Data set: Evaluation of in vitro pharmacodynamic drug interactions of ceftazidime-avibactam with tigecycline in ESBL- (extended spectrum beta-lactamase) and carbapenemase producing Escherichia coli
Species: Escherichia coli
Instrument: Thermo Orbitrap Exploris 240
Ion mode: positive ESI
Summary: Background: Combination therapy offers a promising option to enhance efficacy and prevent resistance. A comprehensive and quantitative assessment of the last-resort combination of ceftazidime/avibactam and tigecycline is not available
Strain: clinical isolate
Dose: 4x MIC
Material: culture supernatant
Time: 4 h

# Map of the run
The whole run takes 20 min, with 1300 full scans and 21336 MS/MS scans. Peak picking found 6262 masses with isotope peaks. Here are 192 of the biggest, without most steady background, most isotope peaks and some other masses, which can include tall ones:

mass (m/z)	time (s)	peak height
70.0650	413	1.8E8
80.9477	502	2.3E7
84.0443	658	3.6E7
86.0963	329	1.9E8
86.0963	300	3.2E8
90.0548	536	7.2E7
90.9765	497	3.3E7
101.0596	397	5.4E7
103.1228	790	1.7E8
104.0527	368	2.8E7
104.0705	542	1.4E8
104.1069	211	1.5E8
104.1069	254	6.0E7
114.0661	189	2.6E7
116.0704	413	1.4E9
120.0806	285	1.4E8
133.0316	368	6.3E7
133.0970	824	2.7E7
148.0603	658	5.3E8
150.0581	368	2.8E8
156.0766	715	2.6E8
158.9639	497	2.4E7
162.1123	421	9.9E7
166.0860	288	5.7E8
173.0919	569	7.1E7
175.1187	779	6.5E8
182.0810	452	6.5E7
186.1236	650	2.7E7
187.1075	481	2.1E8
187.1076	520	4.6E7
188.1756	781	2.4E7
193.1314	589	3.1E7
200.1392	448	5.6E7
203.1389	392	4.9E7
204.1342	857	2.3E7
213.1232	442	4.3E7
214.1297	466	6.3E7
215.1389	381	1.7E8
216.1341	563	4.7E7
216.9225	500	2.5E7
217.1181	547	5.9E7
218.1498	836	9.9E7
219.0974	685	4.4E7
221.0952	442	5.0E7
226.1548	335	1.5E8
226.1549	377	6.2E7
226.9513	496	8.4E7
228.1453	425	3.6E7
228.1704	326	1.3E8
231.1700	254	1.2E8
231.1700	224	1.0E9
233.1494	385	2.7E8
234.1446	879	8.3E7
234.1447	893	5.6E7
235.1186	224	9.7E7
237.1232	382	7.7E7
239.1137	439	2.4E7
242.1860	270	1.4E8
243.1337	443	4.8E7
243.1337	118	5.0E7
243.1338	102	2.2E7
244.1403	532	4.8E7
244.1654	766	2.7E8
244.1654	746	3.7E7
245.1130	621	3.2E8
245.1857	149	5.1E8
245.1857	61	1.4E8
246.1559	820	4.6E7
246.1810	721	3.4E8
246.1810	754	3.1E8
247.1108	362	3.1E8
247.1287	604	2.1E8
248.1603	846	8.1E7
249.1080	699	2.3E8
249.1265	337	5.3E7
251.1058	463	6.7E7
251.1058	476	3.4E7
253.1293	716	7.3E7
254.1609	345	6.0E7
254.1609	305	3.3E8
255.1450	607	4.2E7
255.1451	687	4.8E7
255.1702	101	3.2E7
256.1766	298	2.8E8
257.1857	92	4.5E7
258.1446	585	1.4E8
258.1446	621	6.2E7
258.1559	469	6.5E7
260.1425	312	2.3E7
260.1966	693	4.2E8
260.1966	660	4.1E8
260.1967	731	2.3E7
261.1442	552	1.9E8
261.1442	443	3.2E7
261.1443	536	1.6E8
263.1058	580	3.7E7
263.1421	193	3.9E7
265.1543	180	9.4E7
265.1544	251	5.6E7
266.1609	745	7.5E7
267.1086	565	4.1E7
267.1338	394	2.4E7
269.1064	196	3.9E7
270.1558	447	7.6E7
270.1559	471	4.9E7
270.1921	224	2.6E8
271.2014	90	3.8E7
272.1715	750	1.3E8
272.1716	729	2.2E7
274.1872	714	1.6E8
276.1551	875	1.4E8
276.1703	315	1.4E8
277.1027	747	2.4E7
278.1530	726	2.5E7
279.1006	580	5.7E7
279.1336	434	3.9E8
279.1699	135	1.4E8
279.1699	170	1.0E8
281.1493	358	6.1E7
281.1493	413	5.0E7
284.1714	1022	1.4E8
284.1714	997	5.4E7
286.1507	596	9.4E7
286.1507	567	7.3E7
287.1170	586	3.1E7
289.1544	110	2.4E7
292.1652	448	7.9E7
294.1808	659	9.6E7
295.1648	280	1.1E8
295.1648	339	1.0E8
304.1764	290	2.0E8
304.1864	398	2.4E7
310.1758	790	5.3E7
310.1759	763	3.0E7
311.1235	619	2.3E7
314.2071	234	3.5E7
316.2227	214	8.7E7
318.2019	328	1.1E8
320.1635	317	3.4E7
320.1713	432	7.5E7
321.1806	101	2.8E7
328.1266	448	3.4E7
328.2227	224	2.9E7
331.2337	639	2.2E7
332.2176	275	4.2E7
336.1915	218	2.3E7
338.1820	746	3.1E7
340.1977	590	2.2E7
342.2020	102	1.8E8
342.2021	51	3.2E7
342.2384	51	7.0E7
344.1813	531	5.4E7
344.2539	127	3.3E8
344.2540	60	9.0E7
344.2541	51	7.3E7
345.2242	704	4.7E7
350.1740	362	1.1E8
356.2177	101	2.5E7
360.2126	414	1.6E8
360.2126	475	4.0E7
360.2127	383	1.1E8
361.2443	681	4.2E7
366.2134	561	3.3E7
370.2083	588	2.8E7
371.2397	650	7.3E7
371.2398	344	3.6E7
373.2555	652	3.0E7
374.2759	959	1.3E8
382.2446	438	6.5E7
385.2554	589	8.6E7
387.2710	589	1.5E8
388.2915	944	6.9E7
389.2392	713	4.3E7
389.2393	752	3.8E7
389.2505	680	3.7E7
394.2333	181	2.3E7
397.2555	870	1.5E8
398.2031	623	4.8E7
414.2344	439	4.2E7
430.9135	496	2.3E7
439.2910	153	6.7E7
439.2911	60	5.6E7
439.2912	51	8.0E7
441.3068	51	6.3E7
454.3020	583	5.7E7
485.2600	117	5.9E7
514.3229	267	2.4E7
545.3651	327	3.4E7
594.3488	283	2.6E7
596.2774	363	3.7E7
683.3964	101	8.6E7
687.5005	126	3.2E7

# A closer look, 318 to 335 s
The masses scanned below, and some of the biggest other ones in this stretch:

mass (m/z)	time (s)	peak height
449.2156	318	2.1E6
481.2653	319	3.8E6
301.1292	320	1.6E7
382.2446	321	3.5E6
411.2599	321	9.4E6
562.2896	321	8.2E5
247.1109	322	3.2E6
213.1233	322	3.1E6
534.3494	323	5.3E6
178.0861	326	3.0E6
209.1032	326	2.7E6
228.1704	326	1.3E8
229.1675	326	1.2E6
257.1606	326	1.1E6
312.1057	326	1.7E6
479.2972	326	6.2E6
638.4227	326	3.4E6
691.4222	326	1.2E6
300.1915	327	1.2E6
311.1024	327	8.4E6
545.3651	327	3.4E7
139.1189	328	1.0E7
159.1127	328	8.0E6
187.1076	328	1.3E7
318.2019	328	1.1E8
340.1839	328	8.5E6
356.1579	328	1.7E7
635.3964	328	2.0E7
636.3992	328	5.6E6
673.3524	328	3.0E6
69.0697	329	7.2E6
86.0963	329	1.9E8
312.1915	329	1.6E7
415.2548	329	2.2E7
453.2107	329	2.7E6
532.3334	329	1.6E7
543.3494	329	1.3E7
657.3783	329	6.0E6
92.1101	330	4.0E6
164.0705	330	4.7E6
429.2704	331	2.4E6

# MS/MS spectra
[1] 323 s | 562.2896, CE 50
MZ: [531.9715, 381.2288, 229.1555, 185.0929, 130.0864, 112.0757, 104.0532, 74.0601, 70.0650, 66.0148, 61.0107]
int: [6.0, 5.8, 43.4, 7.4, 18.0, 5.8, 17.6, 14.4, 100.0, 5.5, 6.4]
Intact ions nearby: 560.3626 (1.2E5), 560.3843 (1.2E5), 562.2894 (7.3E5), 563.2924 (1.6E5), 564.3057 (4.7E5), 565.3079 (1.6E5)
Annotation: Tentative composition C24H44N5O8S+. This spectrum alone may not be enough to confirm it. Estimated probability 0.69.
Fragment ions: 61.0107 = C2H5S+; 70.0650 = C4H8N+; 74.0601 = C3H8NO+; 104.0532 = C4H10NS+; 112.0757 = C6H10NO+; 130.0864 = C6H12NO2+; 185.0929 = C8H13N2O3+; 229.1555 = C11H21N2O3+; 381.2288 = C22H29N4O2+

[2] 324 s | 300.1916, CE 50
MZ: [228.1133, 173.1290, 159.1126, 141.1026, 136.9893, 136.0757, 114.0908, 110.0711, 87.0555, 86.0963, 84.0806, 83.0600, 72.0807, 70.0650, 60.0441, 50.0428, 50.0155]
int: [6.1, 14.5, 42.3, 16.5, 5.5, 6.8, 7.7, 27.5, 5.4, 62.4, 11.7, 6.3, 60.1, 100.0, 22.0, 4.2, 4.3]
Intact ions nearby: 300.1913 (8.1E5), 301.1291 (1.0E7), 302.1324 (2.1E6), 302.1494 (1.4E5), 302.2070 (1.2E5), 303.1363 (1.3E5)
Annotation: Tentative composition C14H26N3O4+. Estimated probability 0.79.
Fragment ions: 60.0441 = C2H6NO+; 70.0650 = C4H8N+; 72.0807 = C4H10N+; 83.0600 = C4H7N2+; 84.0806 = C5H10N+; 86.0963 = C5H12N+; 87.0555 = C3H7N2O+; 110.0711 = C5H8N3+; 114.0908 = C6H12NO+; 136.0757 = C8H10NO+; 141.1026 = C7H13N2O+; 159.1126 = C7H15N2O2+; 173.1290 = C8H17N2O2+

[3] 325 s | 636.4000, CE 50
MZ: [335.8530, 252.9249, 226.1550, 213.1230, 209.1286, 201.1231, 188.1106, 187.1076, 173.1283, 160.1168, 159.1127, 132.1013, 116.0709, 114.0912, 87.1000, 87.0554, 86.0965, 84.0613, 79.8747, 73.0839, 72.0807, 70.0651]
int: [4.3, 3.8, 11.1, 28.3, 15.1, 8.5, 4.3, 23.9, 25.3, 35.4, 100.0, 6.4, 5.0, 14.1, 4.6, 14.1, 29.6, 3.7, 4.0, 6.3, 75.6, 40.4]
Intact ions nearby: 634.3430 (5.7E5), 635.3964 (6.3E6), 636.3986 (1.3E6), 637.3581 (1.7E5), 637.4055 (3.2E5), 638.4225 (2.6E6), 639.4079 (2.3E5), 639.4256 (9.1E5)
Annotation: Fragments with one fitting formula: 173.1283 C8H17N2O2+, 159.1127 C7H15N2O2+, 114.0912 C6H12NO+, 87.0554 C3H7N2O+, 86.0965 C5H12N+, 72.0807 C4H10N+, 70.0651 C4H8N+. Often a marker: 86.0965 (leucine or isoleucine immonium), 70.0651 (proline immonium); isomers are possible. Formula candidates: C37H54N3O6+, score 0.45. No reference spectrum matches.

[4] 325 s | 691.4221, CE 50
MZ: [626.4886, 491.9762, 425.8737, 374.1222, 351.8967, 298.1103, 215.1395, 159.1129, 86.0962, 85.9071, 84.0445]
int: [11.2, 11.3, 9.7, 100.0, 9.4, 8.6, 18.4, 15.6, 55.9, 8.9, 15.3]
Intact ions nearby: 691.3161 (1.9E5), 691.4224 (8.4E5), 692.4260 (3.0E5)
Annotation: Fragments with one fitting formula: 159.1129 C7H15N2O2+, 86.0962 C5H12N+, 84.0445 C4H6NO+. Often a marker: 86.0962 (leucine or isoleucine immonium), 84.0445 (glutamate or glutamine fragment); isomers are possible. No confident formula. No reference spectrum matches.

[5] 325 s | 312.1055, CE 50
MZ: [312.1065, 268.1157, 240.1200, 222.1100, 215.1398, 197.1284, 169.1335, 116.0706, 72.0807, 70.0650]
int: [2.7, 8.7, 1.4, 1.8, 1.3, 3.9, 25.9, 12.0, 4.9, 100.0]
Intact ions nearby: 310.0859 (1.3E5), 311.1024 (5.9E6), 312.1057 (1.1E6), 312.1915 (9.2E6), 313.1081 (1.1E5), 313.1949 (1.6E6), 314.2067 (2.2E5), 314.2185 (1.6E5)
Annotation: Ion formula C17H15N2O4+; adduct and structure open. The selected precursor is its M+1 isotope peak. Estimated probability 0.97. The spectrum may be mixed.

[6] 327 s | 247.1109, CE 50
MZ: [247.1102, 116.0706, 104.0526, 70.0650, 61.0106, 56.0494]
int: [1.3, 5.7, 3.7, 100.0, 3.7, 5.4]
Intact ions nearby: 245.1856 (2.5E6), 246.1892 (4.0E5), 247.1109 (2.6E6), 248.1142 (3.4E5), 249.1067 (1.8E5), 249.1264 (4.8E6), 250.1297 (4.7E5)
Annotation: [M+H]+ of C10H18N2O3S; probably Methionylproline, CSCCC(N)C(=O)N1CCCC1C(=O)O or a near isomer. Estimated probability 0.73. Class: Carboxylic acids and derivatives.
Fragment ions: 56.0494 = C3H6N+; 70.0650 = C4H8N+; 116.0706 = C5H10NO2+; 247.1102 = C10H19N2O3S+ precursor

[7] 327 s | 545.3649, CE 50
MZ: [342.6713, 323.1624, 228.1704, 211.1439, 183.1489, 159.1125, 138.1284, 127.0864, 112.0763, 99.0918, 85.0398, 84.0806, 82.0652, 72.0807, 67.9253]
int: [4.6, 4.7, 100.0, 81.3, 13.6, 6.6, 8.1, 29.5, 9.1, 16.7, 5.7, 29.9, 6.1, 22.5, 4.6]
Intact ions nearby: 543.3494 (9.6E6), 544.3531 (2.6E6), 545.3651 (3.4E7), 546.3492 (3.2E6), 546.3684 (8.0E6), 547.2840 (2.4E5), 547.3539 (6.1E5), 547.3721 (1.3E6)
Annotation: Fragments with one fitting formula: 159.1125 C7H15N2O2+, 127.0864 C6H11N2O+, 99.0918 C5H11N2+, 85.0398 C3H5N2O+, 84.0806 C5H10N+, 82.0652 C5H8N+, 72.0807 C4H10N+. Often a marker: 84.0806 (lysine or pipecolate immonium); isomers are possible. Formula candidates: C25H49N6O7+, score 0.19. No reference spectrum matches.

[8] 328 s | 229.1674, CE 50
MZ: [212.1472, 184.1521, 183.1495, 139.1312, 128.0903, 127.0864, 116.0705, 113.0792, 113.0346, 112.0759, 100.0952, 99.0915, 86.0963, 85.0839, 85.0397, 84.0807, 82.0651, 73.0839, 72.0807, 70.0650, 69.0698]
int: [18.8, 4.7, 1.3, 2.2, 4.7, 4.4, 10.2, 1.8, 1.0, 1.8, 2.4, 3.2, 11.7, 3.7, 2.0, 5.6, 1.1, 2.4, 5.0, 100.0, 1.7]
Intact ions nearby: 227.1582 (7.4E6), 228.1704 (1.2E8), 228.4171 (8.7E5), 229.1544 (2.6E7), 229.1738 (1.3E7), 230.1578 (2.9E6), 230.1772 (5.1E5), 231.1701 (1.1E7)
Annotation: Fragments with one fitting formula: 116.0705 C5H10NO2+, 86.0963 C5H12N+, 84.0807 C5H10N+, 70.0650 C4H8N+. Often a marker: 70.0650 (proline immonium); isomers are possible. No confident formula. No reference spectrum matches. The spectrum may be mixed.

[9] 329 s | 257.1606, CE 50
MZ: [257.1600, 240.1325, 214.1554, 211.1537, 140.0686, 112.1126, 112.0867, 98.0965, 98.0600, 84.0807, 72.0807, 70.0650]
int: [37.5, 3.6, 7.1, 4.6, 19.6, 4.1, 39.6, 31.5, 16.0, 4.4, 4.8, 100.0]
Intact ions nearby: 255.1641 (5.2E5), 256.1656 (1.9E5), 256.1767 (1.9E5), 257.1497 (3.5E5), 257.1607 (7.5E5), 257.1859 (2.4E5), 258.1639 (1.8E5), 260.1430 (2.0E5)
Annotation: Ion C11H21N4O3+, likely [M+H]+ of C11H20N4O3; structure open. Estimated probability 0.82. Class: Carboxylic acids and derivatives.
Fragment ions: 70.0650 = C4H8N+; 72.0807 = C4H10N+; 84.0807 = C5H10N+; 98.0600 = C5H8NO+; 98.0965 = C6H12N+; 112.0867 = C5H10N3+; 112.1126 = C7H14N+; 140.0686 = C5H8N4O+•; 214.1554 = C10H20N3O2+; 257.1600 = C11H21N4O3+ precursor

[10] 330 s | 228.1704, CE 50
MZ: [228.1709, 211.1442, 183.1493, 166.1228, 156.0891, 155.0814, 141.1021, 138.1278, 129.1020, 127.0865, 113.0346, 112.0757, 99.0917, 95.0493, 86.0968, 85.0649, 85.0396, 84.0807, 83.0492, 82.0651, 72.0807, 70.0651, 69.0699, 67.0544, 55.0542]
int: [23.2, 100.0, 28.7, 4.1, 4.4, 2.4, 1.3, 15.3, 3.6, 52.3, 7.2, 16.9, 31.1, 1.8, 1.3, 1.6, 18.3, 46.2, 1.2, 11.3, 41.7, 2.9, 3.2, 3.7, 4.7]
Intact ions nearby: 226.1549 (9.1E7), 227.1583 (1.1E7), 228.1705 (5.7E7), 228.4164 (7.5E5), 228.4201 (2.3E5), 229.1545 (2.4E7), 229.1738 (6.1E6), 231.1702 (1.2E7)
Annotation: Ion formula C11H22N3O2+; adduct and structure open. Estimated probability 0.97. Class: Carboxylic acids and derivatives.
Fragment ions: 55.0542 = C4H7+; 72.0807 = C4H10N+; 82.0651 = C5H8N+; 84.0807 = C5H10N+; 85.0396 = C3H5N2O+; 99.0917 = C5H11N2+; 112.0757 = C6H10NO+; 113.0346 = C4H5N2O2+; 127.0865 = C6H11N2O+; 138.1278 = C9H16N+; 166.1228 = C10H16NO+; 183.1493 = C10H19N2O+; 211.1442 = C11H19N2O2+; 228.1709 = C11H22N3O2+ precursor

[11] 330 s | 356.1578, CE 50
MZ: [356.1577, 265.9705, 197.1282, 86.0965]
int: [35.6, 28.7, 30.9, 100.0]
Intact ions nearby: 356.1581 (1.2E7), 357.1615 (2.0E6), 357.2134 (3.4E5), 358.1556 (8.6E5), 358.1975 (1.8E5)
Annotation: Ion C14H27KN3O5+, likely [M+K]+ of C14H27N3O5; structure open. Another ion of the same compound would help confirm this. Estimated probability 0.90.
Fragment ions: 86.0965 = C5H12N+; 197.1282 = C10H17N2O2+; 356.1577 = C14H27KN3O5+ precursor

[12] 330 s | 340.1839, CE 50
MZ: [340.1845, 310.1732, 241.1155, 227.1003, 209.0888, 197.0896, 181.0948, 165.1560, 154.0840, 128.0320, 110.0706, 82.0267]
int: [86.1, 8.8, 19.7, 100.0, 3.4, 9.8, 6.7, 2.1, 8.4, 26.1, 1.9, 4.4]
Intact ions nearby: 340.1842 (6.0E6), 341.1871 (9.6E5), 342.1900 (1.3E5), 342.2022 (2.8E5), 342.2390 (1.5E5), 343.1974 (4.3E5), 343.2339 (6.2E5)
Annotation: Comes out with scan 11, and together they fit one molecule, C14H27N3O5, as [M+K]+ there and [M+Na]+ here. So this ion is probably C14H27N3NaO5+.
Possible structures for C14H27N3O5 [M+Na]+ (probability): Val-Ser-Leu, CC(C)CC(NC(=O)C(CO)NC(=O)C(N)C(C)C)C(=O)O (13%); Val-Ser-Ile, CCC(C)C(NC(=O)C(CO)NC(=O)C(N)C(C)C)C(=O)O (5%); Ser-Val-Leu, CC(C)CC(NC(=O)C(NC(=O)C(N)CO)C(C)C)C(=O)O (4%); not listed (78%)
Fragment ions: 82.0267 = C2H5NNaO+; 128.0320 = C3H7NNaO3+; 154.0840 = C6H13NNaO2+; 181.0948 = C7H14N2NaO2+; 197.0896 = C7H14N2NaO3+; 227.1003 = C8H16N2NaO4+; 241.1155 = C9H18N2NaO4+; 310.1732 = C13H25N3NaO4+; 340.1845 = C14H27N3NaO5+ precursor

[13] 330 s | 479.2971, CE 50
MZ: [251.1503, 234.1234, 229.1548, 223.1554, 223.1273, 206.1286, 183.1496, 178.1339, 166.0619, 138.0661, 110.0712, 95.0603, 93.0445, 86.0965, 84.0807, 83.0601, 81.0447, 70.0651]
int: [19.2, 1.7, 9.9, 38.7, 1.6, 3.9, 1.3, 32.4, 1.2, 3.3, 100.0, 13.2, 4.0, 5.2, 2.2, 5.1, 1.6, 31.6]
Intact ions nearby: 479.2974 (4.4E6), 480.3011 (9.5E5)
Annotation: Ion formula C23H39N6O5+; adduct and structure open. Estimated probability 1.00. Class: Polypeptides.
Fragment ions: 70.0651 = C4H8N+; 83.0601 = C4H7N2+; 86.0965 = C5H12N+; 95.0603 = C5H7N2+; 110.0712 = C5H8N3+; 178.1339 = C10H16N3+; 223.1554 = C11H19N4O+; 229.1548 = C11H21N2O3+; 251.1503 = C12H19N4O2+

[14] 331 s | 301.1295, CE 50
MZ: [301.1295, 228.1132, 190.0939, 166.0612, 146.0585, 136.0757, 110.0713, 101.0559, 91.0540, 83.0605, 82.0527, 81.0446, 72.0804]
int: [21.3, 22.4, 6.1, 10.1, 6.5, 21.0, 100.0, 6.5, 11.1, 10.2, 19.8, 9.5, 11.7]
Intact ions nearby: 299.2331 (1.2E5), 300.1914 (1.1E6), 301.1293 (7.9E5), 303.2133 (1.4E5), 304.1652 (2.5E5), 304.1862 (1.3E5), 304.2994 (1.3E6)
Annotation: Ion C15H17N4O3+, likely [M+H]+ of C15H16N4O3; structure open. Estimated probability 0.90. Class: Carboxylic acids and derivatives.
Possible structures (probability): O=C1NC(Cc2cnc[nH]2)C(=O)NC1Cc1ccc(O)cc1 as [M+H]+ (in silico) (19%); YH dipeptide, NC(Cc1ccc(O)cc1)C(=O)NC(Cc1cnc[nH]1)C(=O)O as [M+H-H2O]+ (5%); not listed (76%)
Fragment ions: 72.0804 = C4H10N+; 81.0446 = C4H5N2+; 83.0605 = C4H7N2+; 91.0540 = C7H7+; 110.0713 = C5H8N3+; 136.0757 = C8H10NO+; 166.0612 = C7H8N3O2+; 228.1132 = C13H14N3O+; 301.1295 = C15H17N4O3+ precursor

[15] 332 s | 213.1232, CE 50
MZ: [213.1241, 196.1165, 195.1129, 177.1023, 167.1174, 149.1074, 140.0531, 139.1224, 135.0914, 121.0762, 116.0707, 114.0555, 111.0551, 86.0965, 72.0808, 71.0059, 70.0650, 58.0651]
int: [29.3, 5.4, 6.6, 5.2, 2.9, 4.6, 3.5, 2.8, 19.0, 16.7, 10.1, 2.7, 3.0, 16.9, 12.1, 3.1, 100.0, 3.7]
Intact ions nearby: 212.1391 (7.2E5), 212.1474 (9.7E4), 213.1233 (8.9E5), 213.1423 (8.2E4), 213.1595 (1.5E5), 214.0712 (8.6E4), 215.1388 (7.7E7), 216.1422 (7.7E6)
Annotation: Ion formula C10H17N2O3+; adduct and structure open. Estimated probability 1.00. Class: Carboxylic acids and derivatives. May be an in-source fragment.
Fragment ions: 70.0650 = C4H8N+; 72.0808 = C4H10N+; 86.0965 = C5H12N+; 116.0707 = C5H10NO2+; 121.0762 = C7H9N2+; 135.0914 = C8H11N2+; 149.1074 = C9H13N2+; 177.1023 = C10H13N2O+; 195.1129 = C10H15N2O2+; 213.1241 = C10H17N2O3+ precursor

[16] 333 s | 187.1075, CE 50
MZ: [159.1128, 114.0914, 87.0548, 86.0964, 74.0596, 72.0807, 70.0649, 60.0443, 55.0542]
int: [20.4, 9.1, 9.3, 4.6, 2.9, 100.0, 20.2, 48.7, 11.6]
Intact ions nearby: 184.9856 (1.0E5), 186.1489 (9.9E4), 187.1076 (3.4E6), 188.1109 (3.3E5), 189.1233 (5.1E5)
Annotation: Ion formula C8H15N2O3+; adduct and structure open. Estimated probability 1.00. Class: Carboxylic acids and derivatives. May be an in-source fragment.
Fragment ions: 55.0542 = C4H7+; 60.0443 = C2H6NO+; 70.0649 = C4H8N+; 72.0807 = C4H10N+; 86.0964 = C5H12N+; 87.0548 = C3H7N2O+; 114.0914 = C6H12NO+; 159.1128 = C7H15N2O2+

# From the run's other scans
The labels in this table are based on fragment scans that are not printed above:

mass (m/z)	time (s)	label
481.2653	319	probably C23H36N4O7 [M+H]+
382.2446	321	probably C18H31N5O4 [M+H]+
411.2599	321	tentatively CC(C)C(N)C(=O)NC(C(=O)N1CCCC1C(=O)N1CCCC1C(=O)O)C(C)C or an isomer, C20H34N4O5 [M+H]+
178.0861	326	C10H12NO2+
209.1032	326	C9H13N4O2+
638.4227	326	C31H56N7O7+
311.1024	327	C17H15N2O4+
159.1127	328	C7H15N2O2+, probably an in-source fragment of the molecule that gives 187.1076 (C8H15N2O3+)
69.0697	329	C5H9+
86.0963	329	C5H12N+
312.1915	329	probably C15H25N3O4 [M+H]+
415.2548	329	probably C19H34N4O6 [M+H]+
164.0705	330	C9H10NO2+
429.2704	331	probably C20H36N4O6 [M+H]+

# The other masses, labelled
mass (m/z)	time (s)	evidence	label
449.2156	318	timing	probably [M+K]+ of the molecule that gives 411.2599 (C20H34N4O5)
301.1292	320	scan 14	probably C15H16N4O3 [M+H]+
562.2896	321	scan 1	tentatively C24H44N5O8S+
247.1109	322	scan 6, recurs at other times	likely Methionylproline or an isomer, C10H18N2O3S [M+H]+ (perhaps background, or a peak's tail)
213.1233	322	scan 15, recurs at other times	C10H17N2O3+ (perhaps background, or a peak's tail)
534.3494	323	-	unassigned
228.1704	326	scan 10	C11H22N3O2+
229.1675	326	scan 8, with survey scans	probably an isotope peak of 228.1704
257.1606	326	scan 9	probably C11H20N4O3 [M+H]+
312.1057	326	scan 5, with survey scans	probably an isotope peak of 311.1024
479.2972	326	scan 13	C23H39N6O5+
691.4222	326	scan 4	unassigned
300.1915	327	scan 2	tentatively C14H26N3O4+
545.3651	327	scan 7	unassigned
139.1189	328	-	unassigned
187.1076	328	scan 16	C8H15N2O3+
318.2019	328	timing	probably [M+H]+ of the molecule that gives 356.1579 (C14H27N3O5)
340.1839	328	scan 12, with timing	probably [M+Na]+ of the molecule that gives 356.1579 (C14H27N3O5)
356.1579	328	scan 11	probably C14H27N3O5 [M+K]+
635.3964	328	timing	probably [2M+H]+ of the molecule that gives 356.1579 (C14H27N3O5)
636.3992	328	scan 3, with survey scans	probably an isotope peak of 635.3964
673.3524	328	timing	probably [2M+K]+ of the molecule that gives 356.1579 (C14H27N3O5)
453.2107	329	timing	probably [M+K]+ of the molecule that gives 415.2548 (C19H34N4O6)
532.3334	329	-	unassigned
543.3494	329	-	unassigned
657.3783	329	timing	probably [2M+Na]+ of the molecule that gives 356.1579 (C14H27N3O5)
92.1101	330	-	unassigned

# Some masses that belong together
- At 321 s, 2 masses probably come from one molecule, tentatively CC(C)C(N)C(=O)NC(C(=O)N1CCCC1C(=O)N1CCCC1C(=O)O)C(C)C or an isomer (C20H34N4O5): 411.2599 [M+H]+ and 449.2156 [M+K]+.
- At 328 s, 6 masses probably come from one molecule, C14H27N3O5: 356.1579 [M+K]+, 318.2019 [M+H]+, 340.1839 [M+Na]+, 635.3964 [2M+H]+, 657.3783 [2M+Na]+ and 673.3524 [2M+K]+.
- At 329 s, 2 masses probably come from one molecule, C19H34N4O6: 415.2548 [M+H]+ and 453.2107 [M+K]+.